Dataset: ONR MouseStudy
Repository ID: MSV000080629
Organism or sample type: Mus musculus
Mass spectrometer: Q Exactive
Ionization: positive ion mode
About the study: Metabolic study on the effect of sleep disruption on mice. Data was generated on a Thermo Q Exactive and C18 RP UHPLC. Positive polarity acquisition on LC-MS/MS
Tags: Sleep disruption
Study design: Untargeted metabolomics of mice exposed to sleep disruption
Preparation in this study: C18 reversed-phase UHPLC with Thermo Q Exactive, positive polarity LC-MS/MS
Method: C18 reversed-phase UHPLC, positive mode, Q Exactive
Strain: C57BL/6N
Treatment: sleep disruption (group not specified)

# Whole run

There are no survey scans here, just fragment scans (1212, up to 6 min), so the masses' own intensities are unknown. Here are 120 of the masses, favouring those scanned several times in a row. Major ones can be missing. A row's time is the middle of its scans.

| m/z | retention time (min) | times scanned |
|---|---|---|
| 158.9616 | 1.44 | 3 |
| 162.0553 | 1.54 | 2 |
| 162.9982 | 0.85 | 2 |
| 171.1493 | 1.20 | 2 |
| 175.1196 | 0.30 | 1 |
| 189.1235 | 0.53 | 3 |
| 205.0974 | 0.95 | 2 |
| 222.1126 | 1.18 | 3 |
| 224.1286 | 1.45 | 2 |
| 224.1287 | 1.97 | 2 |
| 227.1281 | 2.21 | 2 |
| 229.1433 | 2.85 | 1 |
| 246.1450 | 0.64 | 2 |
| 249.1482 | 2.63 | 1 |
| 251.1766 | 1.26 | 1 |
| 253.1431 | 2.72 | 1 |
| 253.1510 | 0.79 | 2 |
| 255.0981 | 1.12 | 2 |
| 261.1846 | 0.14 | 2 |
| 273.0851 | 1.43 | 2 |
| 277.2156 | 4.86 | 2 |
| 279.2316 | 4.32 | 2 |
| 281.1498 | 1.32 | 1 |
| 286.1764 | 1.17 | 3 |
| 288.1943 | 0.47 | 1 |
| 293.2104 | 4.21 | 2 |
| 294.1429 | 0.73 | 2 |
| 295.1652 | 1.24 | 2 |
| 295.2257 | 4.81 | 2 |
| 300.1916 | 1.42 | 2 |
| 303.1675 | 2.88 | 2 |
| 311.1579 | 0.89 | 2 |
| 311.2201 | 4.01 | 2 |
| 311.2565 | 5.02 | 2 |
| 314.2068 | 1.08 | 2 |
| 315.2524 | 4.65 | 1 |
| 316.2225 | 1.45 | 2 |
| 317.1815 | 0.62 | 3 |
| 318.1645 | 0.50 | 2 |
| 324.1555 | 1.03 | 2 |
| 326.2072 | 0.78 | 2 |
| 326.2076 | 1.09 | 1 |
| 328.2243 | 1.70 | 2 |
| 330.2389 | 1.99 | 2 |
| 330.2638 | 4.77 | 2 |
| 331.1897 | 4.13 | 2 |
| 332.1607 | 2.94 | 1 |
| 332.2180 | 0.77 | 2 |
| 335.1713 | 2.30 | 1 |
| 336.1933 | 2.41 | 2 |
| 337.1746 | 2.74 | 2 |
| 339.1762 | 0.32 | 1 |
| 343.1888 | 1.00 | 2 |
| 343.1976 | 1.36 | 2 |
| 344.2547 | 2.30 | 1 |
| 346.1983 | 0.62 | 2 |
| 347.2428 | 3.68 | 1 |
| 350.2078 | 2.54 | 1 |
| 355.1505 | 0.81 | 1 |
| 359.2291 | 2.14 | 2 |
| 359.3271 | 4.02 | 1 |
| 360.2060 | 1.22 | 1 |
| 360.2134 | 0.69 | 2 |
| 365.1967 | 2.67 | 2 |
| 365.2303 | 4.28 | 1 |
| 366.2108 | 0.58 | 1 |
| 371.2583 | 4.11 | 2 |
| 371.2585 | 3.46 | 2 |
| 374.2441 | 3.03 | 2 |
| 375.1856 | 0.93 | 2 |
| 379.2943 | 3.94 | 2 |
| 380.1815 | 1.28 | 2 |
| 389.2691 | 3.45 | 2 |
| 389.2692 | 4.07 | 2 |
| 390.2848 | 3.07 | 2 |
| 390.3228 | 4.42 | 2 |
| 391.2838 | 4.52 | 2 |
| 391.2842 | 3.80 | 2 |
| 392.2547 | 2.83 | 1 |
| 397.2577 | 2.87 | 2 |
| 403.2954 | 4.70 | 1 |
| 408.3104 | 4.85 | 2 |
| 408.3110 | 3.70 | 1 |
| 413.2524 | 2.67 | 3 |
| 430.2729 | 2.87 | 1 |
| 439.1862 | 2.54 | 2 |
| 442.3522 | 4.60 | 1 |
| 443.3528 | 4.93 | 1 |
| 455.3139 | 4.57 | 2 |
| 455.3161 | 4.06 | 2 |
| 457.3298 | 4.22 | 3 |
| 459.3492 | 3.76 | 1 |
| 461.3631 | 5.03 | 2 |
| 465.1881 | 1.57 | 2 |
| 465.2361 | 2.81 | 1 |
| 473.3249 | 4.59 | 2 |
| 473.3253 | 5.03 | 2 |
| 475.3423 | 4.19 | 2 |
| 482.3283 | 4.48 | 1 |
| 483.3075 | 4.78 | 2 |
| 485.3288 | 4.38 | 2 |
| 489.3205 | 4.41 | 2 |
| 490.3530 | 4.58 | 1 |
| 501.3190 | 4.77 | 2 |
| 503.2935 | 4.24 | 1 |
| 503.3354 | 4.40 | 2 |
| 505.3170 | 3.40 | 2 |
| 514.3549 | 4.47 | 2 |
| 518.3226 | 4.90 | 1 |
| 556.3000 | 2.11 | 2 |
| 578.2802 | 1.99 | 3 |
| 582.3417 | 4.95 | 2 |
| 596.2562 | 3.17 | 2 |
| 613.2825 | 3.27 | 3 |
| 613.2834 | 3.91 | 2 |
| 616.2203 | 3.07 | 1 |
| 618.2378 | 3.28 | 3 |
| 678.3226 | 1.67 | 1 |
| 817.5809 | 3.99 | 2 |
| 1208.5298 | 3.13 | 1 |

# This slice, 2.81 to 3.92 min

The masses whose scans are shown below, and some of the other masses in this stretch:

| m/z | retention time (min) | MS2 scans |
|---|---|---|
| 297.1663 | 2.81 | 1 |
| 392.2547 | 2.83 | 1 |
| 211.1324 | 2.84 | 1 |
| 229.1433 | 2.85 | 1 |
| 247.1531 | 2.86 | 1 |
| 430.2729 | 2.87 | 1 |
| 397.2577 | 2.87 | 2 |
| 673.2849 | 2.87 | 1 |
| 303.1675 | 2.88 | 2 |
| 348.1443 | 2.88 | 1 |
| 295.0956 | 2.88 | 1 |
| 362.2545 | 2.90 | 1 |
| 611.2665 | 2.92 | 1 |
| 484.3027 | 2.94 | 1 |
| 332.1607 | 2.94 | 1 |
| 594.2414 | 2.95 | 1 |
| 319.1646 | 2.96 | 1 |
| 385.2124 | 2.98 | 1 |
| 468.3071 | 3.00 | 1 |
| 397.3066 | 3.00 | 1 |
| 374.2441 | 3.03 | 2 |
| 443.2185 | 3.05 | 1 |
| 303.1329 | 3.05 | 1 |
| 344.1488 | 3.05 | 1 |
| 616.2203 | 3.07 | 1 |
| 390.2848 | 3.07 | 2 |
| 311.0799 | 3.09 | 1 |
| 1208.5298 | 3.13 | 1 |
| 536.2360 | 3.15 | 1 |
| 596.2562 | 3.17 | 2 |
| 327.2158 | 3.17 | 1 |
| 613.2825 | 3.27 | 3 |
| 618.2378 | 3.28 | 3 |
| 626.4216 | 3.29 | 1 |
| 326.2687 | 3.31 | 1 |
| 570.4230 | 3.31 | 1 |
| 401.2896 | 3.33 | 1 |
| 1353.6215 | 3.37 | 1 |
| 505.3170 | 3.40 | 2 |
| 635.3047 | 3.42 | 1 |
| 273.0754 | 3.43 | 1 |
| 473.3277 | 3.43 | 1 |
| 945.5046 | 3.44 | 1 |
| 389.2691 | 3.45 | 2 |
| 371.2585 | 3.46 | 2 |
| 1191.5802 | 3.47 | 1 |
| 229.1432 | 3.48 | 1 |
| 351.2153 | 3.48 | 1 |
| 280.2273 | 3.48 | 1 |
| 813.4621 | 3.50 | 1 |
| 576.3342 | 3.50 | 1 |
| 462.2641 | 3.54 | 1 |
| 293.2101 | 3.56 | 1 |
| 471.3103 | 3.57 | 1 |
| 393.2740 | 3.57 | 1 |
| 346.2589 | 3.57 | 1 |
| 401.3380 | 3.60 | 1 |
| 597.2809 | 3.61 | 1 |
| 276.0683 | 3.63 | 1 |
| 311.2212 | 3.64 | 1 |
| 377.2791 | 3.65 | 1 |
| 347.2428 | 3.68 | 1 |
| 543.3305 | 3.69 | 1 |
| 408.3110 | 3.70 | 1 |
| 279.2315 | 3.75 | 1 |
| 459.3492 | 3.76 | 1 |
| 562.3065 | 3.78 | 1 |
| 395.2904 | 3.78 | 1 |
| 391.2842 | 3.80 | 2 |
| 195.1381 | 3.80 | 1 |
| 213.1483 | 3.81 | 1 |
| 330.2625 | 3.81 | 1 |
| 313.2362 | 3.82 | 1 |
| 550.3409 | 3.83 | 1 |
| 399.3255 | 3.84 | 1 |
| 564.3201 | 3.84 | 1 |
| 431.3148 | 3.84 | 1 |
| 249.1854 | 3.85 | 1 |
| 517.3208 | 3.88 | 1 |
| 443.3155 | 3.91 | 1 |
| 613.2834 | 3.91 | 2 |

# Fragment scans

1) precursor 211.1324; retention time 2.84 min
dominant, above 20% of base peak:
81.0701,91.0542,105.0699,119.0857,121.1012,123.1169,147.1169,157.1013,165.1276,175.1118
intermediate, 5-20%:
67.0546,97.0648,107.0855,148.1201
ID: Composition C12H19O3+; not identified further. (p = 1.00).
Peaks: 67.0546 = C5H7+; 81.0701 = C6H9+; 91.0542 = C7H7+; 97.0648 = C6H9O+; 105.0699 = C8H9+; 107.0855 = C8H11+; 119.0857 = C9H11+; 121.1012 = C9H13+; 123.1169 = C9H15+; 147.1169 = C11H15+; 157.1013 = C12H13+; 165.1276 = C11H17O+; 175.1118 = C12H15O+

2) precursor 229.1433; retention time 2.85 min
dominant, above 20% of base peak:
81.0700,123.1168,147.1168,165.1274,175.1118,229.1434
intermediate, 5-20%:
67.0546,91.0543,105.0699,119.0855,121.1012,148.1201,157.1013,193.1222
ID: Composition C12H21O4+; not identified further. (p = 1.00).
Peaks: 67.0546 = C5H7+; 81.0700 = C6H9+; 91.0543 = C7H7+; 105.0699 = C8H9+; 119.0855 = C9H11+; 121.1012 = C9H13+; 123.1168 = C9H15+; 147.1168 = C11H15+; 157.1013 = C12H13+; 165.1274 = C11H17O+; 175.1118 = C12H15O+; 193.1222 = C12H17O2+; 229.1434 = C12H21O4+ precursor

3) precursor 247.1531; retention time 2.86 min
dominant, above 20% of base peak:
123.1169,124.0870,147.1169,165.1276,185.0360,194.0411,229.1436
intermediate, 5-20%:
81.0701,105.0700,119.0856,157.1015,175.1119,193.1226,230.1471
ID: Likely formula C12H22O5 ([M+H]+, ion C12H23O5+). (p = 0.82).
Peaks: 81.0701 = C6H9+; 105.0700 = C8H9+; 119.0856 = C9H11+; 123.1169 = C9H15+; 147.1169 = C11H15+; 157.1015 = C12H13+; 165.1276 = C11H17O+; 175.1119 = C12H15O+; 193.1226 = C12H17O2+; 229.1436 = C12H21O4+

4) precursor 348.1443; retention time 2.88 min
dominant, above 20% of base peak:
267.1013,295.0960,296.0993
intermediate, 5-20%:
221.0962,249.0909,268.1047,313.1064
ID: Likely formula C18H18O6 ([M+NH4]+, ion C18H22NO6+). (p = 0.98).
Peaks: 221.0962 = C16H13O+; 249.0909 = C17H13O2+; 267.1013 = C17H15O3+; 295.0960 = C18H15O4+; 313.1064 = C18H17O5+

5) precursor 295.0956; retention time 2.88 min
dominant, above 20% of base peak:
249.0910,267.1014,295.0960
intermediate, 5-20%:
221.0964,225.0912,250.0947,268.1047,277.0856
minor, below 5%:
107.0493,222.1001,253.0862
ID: Appears at about the same time as scan 4, and the two masses fit one molecule, C18H18O6, as [M+NH4]+ there and [M+H-2H2O]+ here. So this ion is probably C18H15O4+.
Peaks: 107.0493 = C7H7O+; 221.0964 = C16H13O+; 225.0912 = C15H13O2+; 249.0910 = C17H13O2+; 253.0862 = C16H13O3+; 267.1014 = C17H15O3+; 277.0856 = C18H13O3+; 295.0960 = C18H15O4+ precursor

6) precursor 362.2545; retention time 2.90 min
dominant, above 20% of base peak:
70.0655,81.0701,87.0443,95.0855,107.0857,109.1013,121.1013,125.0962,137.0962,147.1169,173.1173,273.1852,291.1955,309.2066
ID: Composition C18H36NO6+; not identified further. (p = 1.00).
Peaks: 81.0701 = C6H9+; 87.0443 = C4H7O2+; 95.0855 = C7H11+; 107.0857 = C8H11+; 109.1013 = C8H13+; 121.1013 = C9H13+; 125.0962 = C8H13O+; 137.0962 = C9H13O+; 147.1169 = C11H15+; 173.1173 = C9H17O3+; 273.1852 = C18H25O2+; 291.1955 = C18H27O3+; 309.2066 = C18H29O4+

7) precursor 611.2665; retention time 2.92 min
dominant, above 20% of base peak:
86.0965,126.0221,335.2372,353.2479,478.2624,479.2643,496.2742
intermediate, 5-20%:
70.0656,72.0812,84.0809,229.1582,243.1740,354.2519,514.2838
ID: Likely formula C26H43NO10S2 ([M+NH4]+, ion C26H47N2O10S2+). (p = 0.92).
Peaks: 70.0656 = C4H8N+; 72.0812 = C4H10N+; 84.0809 = C5H10N+; 86.0965 = C5H12N+; 126.0221 = C2H8NO3S+; 229.1582 = C16H21O+; 243.1740 = C17H23O+; 496.2742 = C23H46NO6S2+; 514.2838 = C26H44NO7S+
Ranked candidates for C26H43NO10S2 [M+NH4]+: Taurocholenate sulfate, CC(C=CC(=O)NCCS(=O)(=O)O)C1CCC2C3C(O)CC4CC(OS(=O)(=O)O)CCC4(C)C3CC(O)C12C: 10%; CC(CCC(=O)NCCS(=O)(=O)O)C1CCC2C3C(OS(=O)(=O)O)CC4CC(=O)CCC4(C)C3CC(O)C12C (in silico): 7%; CC(CCC(=O)NCCS(=O)(=O)O)C1CCC2C3C(O)CC4CC(=O)CCC4(C)C3CC(OS(=O)(=O)O)C12C (in silico): 4%; something else: 79%

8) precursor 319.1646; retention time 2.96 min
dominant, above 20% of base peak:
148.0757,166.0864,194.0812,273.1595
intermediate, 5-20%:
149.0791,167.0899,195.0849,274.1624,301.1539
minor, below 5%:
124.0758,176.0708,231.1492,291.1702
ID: Likely formula C17H22N2O4 ([M+H]+, ion C17H23N2O4+). (p = 0.96).
Peaks: 124.0758 = C7H10NO+; 148.0757 = C9H10NO+; 166.0864 = C9H12NO2+; 176.0708 = C10H10NO2+; 194.0812 = C10H12NO3+; 231.1492 = C14H19N2O+; 273.1595 = C16H21N2O2+; 291.1702 = C16H23N2O3+; 301.1539 = C17H21N2O3+

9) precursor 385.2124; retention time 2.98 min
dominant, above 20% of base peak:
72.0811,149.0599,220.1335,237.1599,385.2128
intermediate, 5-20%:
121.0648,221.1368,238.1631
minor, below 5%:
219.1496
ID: Composition C22H29N2O4+; not identified further. (p = 0.98).
Peaks: 72.0811 = C4H10N+; 121.0648 = C8H9O+; 149.0599 = C9H9O2+; 219.1496 = C13H19N2O+; 220.1335 = C13H18NO2+; 237.1599 = C13H21N2O2+; 385.2128 = C22H29N2O4+ precursor

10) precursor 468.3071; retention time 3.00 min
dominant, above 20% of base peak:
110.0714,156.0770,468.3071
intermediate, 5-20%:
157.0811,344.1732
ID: Likely formula C24H41N3O6 ([M+H]+, ion C24H42N3O6+). (p = 0.95).
Peaks: 110.0714 = C5H8N3+; 156.0770 = C6H10N3O2+; 468.3071 = C24H42N3O6+ precursor

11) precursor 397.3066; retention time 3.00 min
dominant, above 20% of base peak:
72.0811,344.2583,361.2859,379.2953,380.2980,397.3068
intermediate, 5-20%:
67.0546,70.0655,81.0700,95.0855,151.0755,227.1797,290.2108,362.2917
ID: Composition C22H41N2O4+; not identified further. Possibly formed in the source. (p = 0.97).
Peaks: 67.0546 = C5H7+; 70.0655 = C4H8N+; 72.0811 = C4H10N+; 81.0700 = C6H9+; 95.0855 = C7H11+; 151.0755 = C9H11O2+; 344.2583 = C22H34NO2+; 361.2859 = C22H37N2O2+; 379.2953 = C22H39N2O3+; 397.3068 = C22H41N2O4+ precursor

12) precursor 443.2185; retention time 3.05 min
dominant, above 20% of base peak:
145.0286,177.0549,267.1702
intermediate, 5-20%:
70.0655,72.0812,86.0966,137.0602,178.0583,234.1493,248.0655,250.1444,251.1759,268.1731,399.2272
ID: Composition C24H31N2O6+; not identified further. (p = 0.95). Class: Cinnamic acids and derivatives.
Peaks: 70.0655 = C4H8N+; 72.0812 = C4H10N+; 86.0966 = C5H12N+; 137.0602 = C8H9O2+; 145.0286 = C9H5O2+; 177.0549 = C10H9O3+; 234.1493 = C14H20NO2+; 250.1444 = C14H20NO3+; 251.1759 = C14H23N2O2+; 267.1702 = C14H23N2O3+; 399.2272 = C23H31N2O4+

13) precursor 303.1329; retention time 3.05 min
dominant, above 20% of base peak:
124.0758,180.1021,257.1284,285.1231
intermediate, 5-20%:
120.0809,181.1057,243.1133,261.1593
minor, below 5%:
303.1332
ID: Ion formula probably C16H19N2O4+. (p = 0.63).
Peaks: 120.0809 = C8H10N+; 124.0758 = C7H10NO+; 180.1021 = C10H14NO2+; 243.1133 = C14H15N2O2+; 257.1284 = C15H17N2O2+; 285.1231 = C16H17N2O3+; 303.1332 = C16H19N2O4+ precursor

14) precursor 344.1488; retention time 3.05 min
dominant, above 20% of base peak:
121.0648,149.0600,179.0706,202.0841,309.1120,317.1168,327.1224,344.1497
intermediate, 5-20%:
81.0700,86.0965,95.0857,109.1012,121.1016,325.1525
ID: Mass differences fit NH3 to 327.1224, H2O + NH3 to 309.1120. Tentative formulas, best first: C19H22NO5+, score 0.83. Under C19H22NO5+: fragments: 327.1224 C19H19O5+, 309.1120 C19H17O4+, 179.0706 C10H11O3+, 149.0600 C9H9O2+, 121.1016 C9H13+, 121.0648 C8H9O+, 109.1012 C8H13+, 95.0857 C7H11+, 81.0700 C6H9+. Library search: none.

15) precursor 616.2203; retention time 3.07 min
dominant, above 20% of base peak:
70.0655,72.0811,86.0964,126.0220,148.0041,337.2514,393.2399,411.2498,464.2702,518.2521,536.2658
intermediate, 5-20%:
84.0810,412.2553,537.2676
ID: Likely formula C26H43NO10S2 ([M+Na]+, ion C26H43NNaO10S2+). (p = 0.94). Class: Steroids and steroid derivatives.
Peaks: 70.0655 = C4H8N+; 72.0811 = C4H10N+; 84.0810 = C5H10N+; 86.0964 = C5H12N+; 126.0220 = C2H8NO3S+; 411.2498 = C24H36NaO4+; 464.2702 = C22H42NO7S+; 536.2658 = C26H43NNaO7S+
Ranked candidates for C26H43NO10S2 [M+Na]+: CC(CCC(=O)NCCS(=O)(=O)O)C1CCC2C3C(=O)CC4CC(OS(=O)(=O)O)CCC4(C)C3CC(O)C12C (in silico): 7%; CC(CCC(=O)NCCS(=O)(=O)O)C1CCC2C3C(OS(=O)(=O)O)CC4CC(=O)CCC4(C)C3CC(O)C12C (in silico): 4%; something else: 89%

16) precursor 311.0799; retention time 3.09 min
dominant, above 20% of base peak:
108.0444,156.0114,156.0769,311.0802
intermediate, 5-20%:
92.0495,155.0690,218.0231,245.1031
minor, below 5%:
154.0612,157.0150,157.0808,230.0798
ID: [M+H]+ of Sulfadimethoxine (C12H14N4O4S); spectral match. O(C)c1cc(NS(=O)(=O)c2ccc(N)cc2)nc(OC)n1 Alternative with the same formula: Sulfadoxine (COc1ncnc(NS(=O)(=O)c2ccc(N)cc2)c1OC).
Peaks: 92.0495 = C6H6N+; 108.0444 = C6H6NO+; 154.0612 = C6H8N3O2+; 156.0114 = C6H6NO2S+; 156.0769 = C6H10N3O2+; 218.0231 = C6H8N3O4S+; 245.1031 = C12H13N4O2+; 311.0802 = C12H15N4O4S+ precursor

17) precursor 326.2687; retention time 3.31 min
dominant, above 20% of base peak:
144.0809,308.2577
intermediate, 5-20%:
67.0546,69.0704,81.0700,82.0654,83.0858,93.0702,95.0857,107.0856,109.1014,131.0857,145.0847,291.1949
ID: Composition C19H36NO3+; not identified further. (p = 0.99).
Peaks: 67.0546 = C5H7+; 69.0704 = C5H9+; 81.0700 = C6H9+; 82.0654 = C5H8N+; 83.0858 = C6H11+; 93.0702 = C7H9+; 95.0857 = C7H11+; 107.0856 = C8H11+; 109.1014 = C8H13+; 131.0857 = C10H11+; 144.0809 = C10H10N+; 308.2577 = C19H34NO2+

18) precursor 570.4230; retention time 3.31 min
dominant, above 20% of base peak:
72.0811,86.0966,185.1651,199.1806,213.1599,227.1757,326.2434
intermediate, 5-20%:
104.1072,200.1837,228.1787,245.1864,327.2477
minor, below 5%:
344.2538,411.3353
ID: Likely formula C29H55N5O6 ([M+H]+, ion C29H56N5O6+). (p = 0.99).
Peaks: 72.0811 = C4H10N+; 86.0966 = C5H12N+; 104.1072 = C5H14NO+; 185.1651 = C10H21N2O+; 199.1806 = C11H23N2O+; 213.1599 = C11H21N2O2+; 227.1757 = C12H23N2O2+; 245.1864 = C12H25N2O3+; 326.2434 = C17H32N3O3+; 344.2538 = C17H34N3O4+

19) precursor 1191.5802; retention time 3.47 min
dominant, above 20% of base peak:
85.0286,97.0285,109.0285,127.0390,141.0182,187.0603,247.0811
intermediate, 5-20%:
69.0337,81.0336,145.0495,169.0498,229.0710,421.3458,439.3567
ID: Composition C57H91O26+; not identified further. (p = 0.98).
Peaks: 69.0337 = C4H5O+; 81.0336 = C5H5O+; 85.0286 = C4H5O2+; 97.0285 = C5H5O2+; 109.0285 = C6H5O2+; 127.0390 = C6H7O3+; 141.0182 = C6H5O4+; 145.0495 = C6H9O4+; 169.0498 = C8H9O4+; 187.0603 = C8H11O5+; 229.0710 = C10H13O6+; 247.0811 = C10H15O7+; 421.3458 = C30H45O+; 439.3567 = C30H47O2+

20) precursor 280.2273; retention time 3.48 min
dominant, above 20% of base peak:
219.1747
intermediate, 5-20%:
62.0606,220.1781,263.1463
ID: Likely formula C17H29NO2 ([M+H]+, ion C17H30NO2+). (p = 0.96).
Peaks: 62.0606 = C2H8NO+; 219.1747 = C15H23O+
Ranked candidates for C17H29NO2 [M+H]+: 2,6-ditert-butyl-4-[(2-hydroxyethylamino)methyl]phenol, CC(C)(C)c1cc(CNCCO)cc(C(C)(C)C)c1O: 35%; something else: 65%

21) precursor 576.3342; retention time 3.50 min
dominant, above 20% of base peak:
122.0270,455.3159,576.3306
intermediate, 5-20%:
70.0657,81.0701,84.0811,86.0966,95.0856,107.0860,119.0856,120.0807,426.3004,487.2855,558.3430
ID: Fragments with one fitting formula: 120.0807 C8H10N+, 119.0856 C9H11+, 107.0860 C8H11+, 95.0856 C7H11+, 86.0966 C5H12N+, 84.0811 C5H10N+, 81.0701 C6H9+, 70.0657 C4H8N+. Possible markers: 86.0966 (leucine or isoleucine immonium). Tentative formulas, best first: C32H50NO6S+, score 0.22. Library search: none.

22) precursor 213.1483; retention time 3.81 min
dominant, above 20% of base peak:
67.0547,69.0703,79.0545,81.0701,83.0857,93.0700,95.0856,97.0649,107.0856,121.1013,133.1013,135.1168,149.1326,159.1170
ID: Composition C12H21O3+; not identified further. (p = 1.00).
Peaks: 67.0547 = C5H7+; 69.0703 = C5H9+; 79.0545 = C6H7+; 81.0701 = C6H9+; 83.0857 = C6H11+; 93.0700 = C7H9+; 95.0856 = C7H11+; 97.0649 = C6H9O+; 107.0856 = C8H11+; 121.1013 = C9H13+; 133.1013 = C10H13+; 135.1168 = C10H15+; 149.1326 = C11H17+; 159.1170 = C12H15+

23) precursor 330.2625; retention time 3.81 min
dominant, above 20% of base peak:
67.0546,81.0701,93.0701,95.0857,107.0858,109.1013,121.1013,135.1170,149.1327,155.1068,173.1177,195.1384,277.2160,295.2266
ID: Likely formula C18H32O4 ([M+NH4]+, ion C18H36NO4+). (p = 0.96).
Peaks: 67.0546 = C5H7+; 81.0701 = C6H9+; 93.0701 = C7H9+; 95.0857 = C7H11+; 107.0858 = C8H11+; 109.1013 = C8H13+; 121.1013 = C9H13+; 135.1170 = C10H15+; 149.1327 = C11H17+; 155.1068 = C9H15O2+; 173.1177 = C9H17O3+; 277.2160 = C18H29O2+; 295.2266 = C18H31O3+

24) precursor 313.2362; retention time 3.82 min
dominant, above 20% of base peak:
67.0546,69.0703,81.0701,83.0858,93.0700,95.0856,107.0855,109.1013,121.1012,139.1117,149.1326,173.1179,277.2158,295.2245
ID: Elutes with scan 23, and the two masses fit one molecule, C18H32O4, as [M+NH4]+ there and [M+H]+ here. The ion is then C18H33O4+.
Peaks: 67.0546 = C5H7+; 69.0703 = C5H9+; 81.0701 = C6H9+; 83.0858 = C6H11+; 93.0700 = C7H9+; 95.0856 = C7H11+; 107.0855 = C8H11+; 109.1013 = C8H13+; 121.1012 = C9H13+; 139.1117 = C9H15O+; 149.1326 = C11H17+; 277.2158 = C18H29O2+; 295.2245 = C18H31O3+

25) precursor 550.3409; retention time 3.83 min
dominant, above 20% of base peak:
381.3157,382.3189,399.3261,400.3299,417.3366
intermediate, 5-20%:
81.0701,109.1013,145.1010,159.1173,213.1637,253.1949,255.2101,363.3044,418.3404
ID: Likely formula C27H48O8S ([M+NH4]+, ion C27H52NO8S+). (p = 0.96).
Peaks: 81.0701 = C6H9+; 109.1013 = C8H13+; 145.1010 = C11H13+; 159.1173 = C12H15+; 213.1637 = C16H21+; 253.1949 = C19H25+; 255.2101 = C19H27+; 381.3157 = C24H45OS+; 399.3261 = C24H47O2S+; 417.3366 = C24H49O3S+
Ranked candidates for C27H48O8S [M+NH4]+: CC(CCCC(C)(O)COS(=O)(=O)O)C1CCC2C3C(O)CC4CC(O)CCC4(C)C3CC(O)C12C: 14%; 5b-Cyprinol sulfate, CC(CCCC(CO)COS(=O)(=O)O)C1CCC2C3C(O)CC4CC(O)CCC4(C)C3CC(O)C12C: 6%; CC(CO)C(CCC(C)C1CCC2C3C(O)CC4CC(O)CCC4(C)C3CC(O)C12C)OS(=O)(=O)O (in silico): 3%; something else: 77%

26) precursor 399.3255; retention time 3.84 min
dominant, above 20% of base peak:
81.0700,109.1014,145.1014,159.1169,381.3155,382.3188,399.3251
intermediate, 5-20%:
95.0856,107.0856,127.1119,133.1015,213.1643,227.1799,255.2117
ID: Composition C27H43O2+; not identified further. (p = 0.99).
Peaks: 81.0700 = C6H9+; 95.0856 = C7H11+; 107.0856 = C8H11+; 109.1014 = C8H13+; 127.1119 = C8H15O+; 133.1015 = C10H13+; 145.1014 = C11H13+; 159.1169 = C12H15+; 213.1643 = C16H21+; 227.1799 = C17H23+; 255.2117 = C19H27+; 381.3155 = C27H41O+; 399.3251 = C27H43O2+ precursor

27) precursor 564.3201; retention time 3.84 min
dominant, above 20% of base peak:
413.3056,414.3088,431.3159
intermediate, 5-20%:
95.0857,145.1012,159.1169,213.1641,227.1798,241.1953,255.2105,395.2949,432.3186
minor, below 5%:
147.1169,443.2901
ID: Likely formula C27H46O9S ([M+NH4]+, ion C27H50NO9S+). (p = 0.98).
Peaks: 95.0857 = C7H11+; 145.1012 = C11H13+; 147.1169 = C11H15+; 159.1169 = C12H15+; 213.1641 = C16H21+; 227.1798 = C17H23+; 241.1953 = C18H25+; 255.2105 = C19H27+; 395.2949 = C24H43O2S+; 413.3056 = C24H45O3S+; 431.3159 = C24H47O4S+

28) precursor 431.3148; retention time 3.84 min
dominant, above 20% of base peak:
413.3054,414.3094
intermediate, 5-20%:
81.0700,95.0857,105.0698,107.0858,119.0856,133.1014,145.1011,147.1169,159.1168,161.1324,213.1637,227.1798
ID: Composition C27H43O4+; not identified further. (p = 1.00).
Peaks: 81.0700 = C6H9+; 95.0857 = C7H11+; 105.0698 = C8H9+; 107.0858 = C8H11+; 119.0856 = C9H11+; 133.1014 = C10H13+; 145.1011 = C11H13+; 147.1169 = C11H15+; 159.1168 = C12H15+; 161.1324 = C12H17+; 213.1637 = C16H21+; 227.1798 = C17H23+; 413.3054 = C27H41O3+

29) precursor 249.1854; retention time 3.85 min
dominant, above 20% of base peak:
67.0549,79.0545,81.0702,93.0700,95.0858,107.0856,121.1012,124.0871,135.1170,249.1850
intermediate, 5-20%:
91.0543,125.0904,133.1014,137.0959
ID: Composition C16H25O2+; not identified further. (p = 1.00).
Peaks: 67.0549 = C5H7+; 79.0545 = C6H7+; 81.0702 = C6H9+; 91.0543 = C7H7+; 93.0700 = C7H9+; 95.0858 = C7H11+; 107.0856 = C8H11+; 121.1012 = C9H13+; 133.1014 = C10H13+; 135.1170 = C10H15+; 137.0959 = C9H13O+; 249.1850 = C16H25O2+ precursor

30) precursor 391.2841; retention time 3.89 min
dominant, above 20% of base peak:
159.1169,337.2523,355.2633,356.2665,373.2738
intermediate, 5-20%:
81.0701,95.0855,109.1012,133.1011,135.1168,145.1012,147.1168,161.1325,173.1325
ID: Likely formula C24H38O4 ([M+H]+, ion C24H39O4+). (p = 0.81).
Peaks: 81.0701 = C6H9+; 95.0855 = C7H11+; 109.1012 = C8H13+; 133.1011 = C10H13+; 135.1168 = C10H15+; 145.1012 = C11H13+; 147.1168 = C11H15+; 159.1169 = C12H15+; 161.1325 = C12H17+; 173.1325 = C13H17+; 337.2523 = C24H33O+; 355.2633 = C24H35O2+; 373.2738 = C24H37O3+
Ranked candidates for C24H38O4 [M+H]+: 3beta,6beta-Dihydroxychol-4-en-24-oic Acid, CC(CCC(=O)O)C1CCC2C3CC(O)C4=CC(O)CCC4(C)C3CCC12C: 6%; 3beta,7beta-Dihydroxychol-5-en-24-oic Acid, CC(CCC(=O)O)C1CCC2C3C(O)C=C4CC(O)CCC4(C)C3CCC12C: 6%; something else: 88%

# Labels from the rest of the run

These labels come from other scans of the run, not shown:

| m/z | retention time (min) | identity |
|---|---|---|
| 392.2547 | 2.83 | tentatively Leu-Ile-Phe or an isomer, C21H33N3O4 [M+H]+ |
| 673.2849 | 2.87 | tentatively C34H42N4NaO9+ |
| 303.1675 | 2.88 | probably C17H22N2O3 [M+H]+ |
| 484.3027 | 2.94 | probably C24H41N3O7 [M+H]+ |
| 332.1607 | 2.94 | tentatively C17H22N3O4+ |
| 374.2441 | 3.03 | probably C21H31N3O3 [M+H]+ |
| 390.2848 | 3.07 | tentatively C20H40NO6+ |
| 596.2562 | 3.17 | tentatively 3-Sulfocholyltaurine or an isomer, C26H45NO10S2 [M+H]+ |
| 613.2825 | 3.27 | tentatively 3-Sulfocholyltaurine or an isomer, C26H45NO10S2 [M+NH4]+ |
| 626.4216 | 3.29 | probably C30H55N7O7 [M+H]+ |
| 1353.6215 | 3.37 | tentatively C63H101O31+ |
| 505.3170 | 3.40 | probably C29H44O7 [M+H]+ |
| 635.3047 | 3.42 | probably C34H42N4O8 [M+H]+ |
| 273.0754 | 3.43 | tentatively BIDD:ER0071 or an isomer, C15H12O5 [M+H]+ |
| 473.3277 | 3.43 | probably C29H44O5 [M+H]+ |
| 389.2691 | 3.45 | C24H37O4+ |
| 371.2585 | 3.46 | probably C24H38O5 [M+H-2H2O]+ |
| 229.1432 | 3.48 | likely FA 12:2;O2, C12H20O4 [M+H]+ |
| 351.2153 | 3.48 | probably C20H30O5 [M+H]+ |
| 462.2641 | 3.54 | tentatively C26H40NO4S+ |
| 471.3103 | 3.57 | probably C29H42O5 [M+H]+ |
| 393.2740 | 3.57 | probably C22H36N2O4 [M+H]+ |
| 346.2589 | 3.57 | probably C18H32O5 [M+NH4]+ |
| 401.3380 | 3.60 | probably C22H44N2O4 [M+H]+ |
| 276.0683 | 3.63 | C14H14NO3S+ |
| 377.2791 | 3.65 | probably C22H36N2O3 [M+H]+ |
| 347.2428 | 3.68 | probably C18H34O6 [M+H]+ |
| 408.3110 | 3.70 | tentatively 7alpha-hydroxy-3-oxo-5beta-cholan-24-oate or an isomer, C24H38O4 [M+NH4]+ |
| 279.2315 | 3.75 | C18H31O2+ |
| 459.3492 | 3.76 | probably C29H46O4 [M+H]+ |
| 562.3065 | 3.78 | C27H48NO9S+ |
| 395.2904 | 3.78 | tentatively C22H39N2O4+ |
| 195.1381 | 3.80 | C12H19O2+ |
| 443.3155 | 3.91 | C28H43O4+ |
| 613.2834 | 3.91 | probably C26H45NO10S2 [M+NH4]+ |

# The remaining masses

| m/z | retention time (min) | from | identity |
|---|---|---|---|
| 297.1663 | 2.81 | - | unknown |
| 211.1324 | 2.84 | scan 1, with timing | probably [M+H-2H2O]+ of the molecule that gives 247.1531 (C12H22O5) |
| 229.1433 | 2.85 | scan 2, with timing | probably [M+H-H2O]+ of the molecule that gives 247.1531 (C12H22O5) |
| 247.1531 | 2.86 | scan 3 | probably C12H22O5 [M+H]+ |
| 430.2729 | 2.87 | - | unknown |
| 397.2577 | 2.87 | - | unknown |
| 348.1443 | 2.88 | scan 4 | probably C18H18O6 [M+NH4]+ |
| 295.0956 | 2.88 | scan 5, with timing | probably [M+H-2H2O]+ of the molecule that gives 348.1443 (C18H18O6) |
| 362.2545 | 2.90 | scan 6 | C18H36NO6+ |
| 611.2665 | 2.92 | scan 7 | probably C26H43NO10S2 [M+NH4]+ |
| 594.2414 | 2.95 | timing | probably [M+H]+ of the molecule that gives 611.2665 (C26H43NO10S2) |
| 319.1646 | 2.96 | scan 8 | probably C17H22N2O4 [M+H]+ |
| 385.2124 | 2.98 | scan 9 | C22H29N2O4+ |
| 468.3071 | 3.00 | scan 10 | probably C24H41N3O6 [M+H]+ |
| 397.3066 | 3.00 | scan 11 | C22H41N2O4+ |
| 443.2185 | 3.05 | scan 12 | C24H31N2O6+ |
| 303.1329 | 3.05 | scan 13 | tentatively C16H19N2O4+ |
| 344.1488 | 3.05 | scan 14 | unknown |
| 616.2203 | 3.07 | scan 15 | probably C26H43NO10S2 [M+Na]+ |
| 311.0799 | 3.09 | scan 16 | putatively Sulfadimethoxine or an isomer, C12H14N4O4S [M+H]+, often an added standard |
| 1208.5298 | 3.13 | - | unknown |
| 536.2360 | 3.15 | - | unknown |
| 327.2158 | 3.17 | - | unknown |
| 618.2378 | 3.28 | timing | probably [M+Na]+ of the molecule that gives 613.2825 (tentatively 3-Sulfocholyltaurine or an isomer) |
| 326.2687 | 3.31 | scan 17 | C19H36NO3+ |
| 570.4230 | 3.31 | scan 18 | probably C29H55N5O6 [M+H]+ |
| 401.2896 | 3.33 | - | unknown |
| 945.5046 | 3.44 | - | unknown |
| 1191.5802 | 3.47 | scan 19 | C57H91O26+ |
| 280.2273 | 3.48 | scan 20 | probably C17H29NO2 [M+H]+ |
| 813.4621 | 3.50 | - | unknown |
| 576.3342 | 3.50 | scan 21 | unknown |
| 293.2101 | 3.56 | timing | probably [M+H-2H2O]+ of the molecule that gives 346.2589 (C18H32O5) |
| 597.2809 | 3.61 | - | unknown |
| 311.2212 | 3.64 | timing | probably [M+H-2H2O]+ of the molecule that gives 347.2428 (C18H34O6) |
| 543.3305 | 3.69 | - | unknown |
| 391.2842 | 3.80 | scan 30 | probably C24H38O4 [M+H]+ |
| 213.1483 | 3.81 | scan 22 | C12H21O3+ |
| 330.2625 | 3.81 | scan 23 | probably C18H32O4 [M+NH4]+ |
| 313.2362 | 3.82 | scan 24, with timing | probably [M+H]+ of the molecule that gives 330.2625 (C18H32O4) |
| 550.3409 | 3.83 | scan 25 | probably C27H48O8S [M+NH4]+ |
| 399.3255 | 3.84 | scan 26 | C27H43O2+ |
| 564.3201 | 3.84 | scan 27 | probably C27H46O9S [M+NH4]+ |
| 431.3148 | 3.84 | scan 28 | C27H43O4+ |
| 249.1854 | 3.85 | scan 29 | C16H25O2+ |
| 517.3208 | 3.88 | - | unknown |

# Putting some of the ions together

- At 2.86 min, 3 masses probably come from one molecule, C12H22O5: 247.1531 [M+H]+, 229.1433 [M+H-H2O]+ and 211.1324 [M+H-2H2O]+.
- At 2.88 min, 2 masses probably come from one molecule, C18H18O6: 348.1443 [M+NH4]+ and 295.0956 [M+H-2H2O]+.
- At 2.92 min, 2 masses probably come from one molecule, C26H43NO10S2: 611.2665 [M+NH4]+ and 594.2414 [M+H]+.
- At 3.27 min, 2 masses probably come from one molecule, tentatively 3-Sulfocholyltaurine or an isomer (C26H45NO10S2): 613.2825 [M+NH4]+ and 618.2378 [M+Na]+.
- At 3.57 min, 2 masses probably come from one molecule, C18H32O5: 346.2589 [M+NH4]+ and 293.2101 [M+H-2H2O]+.
- At 3.68 min, 2 masses probably come from one molecule, C18H34O6: 347.2428 [M+H]+ and 311.2212 [M+H-2H2O]+.
- At 3.81 min, 2 masses probably come from one molecule, C18H32O4: 330.2625 [M+NH4]+ and 313.2362 [M+H]+.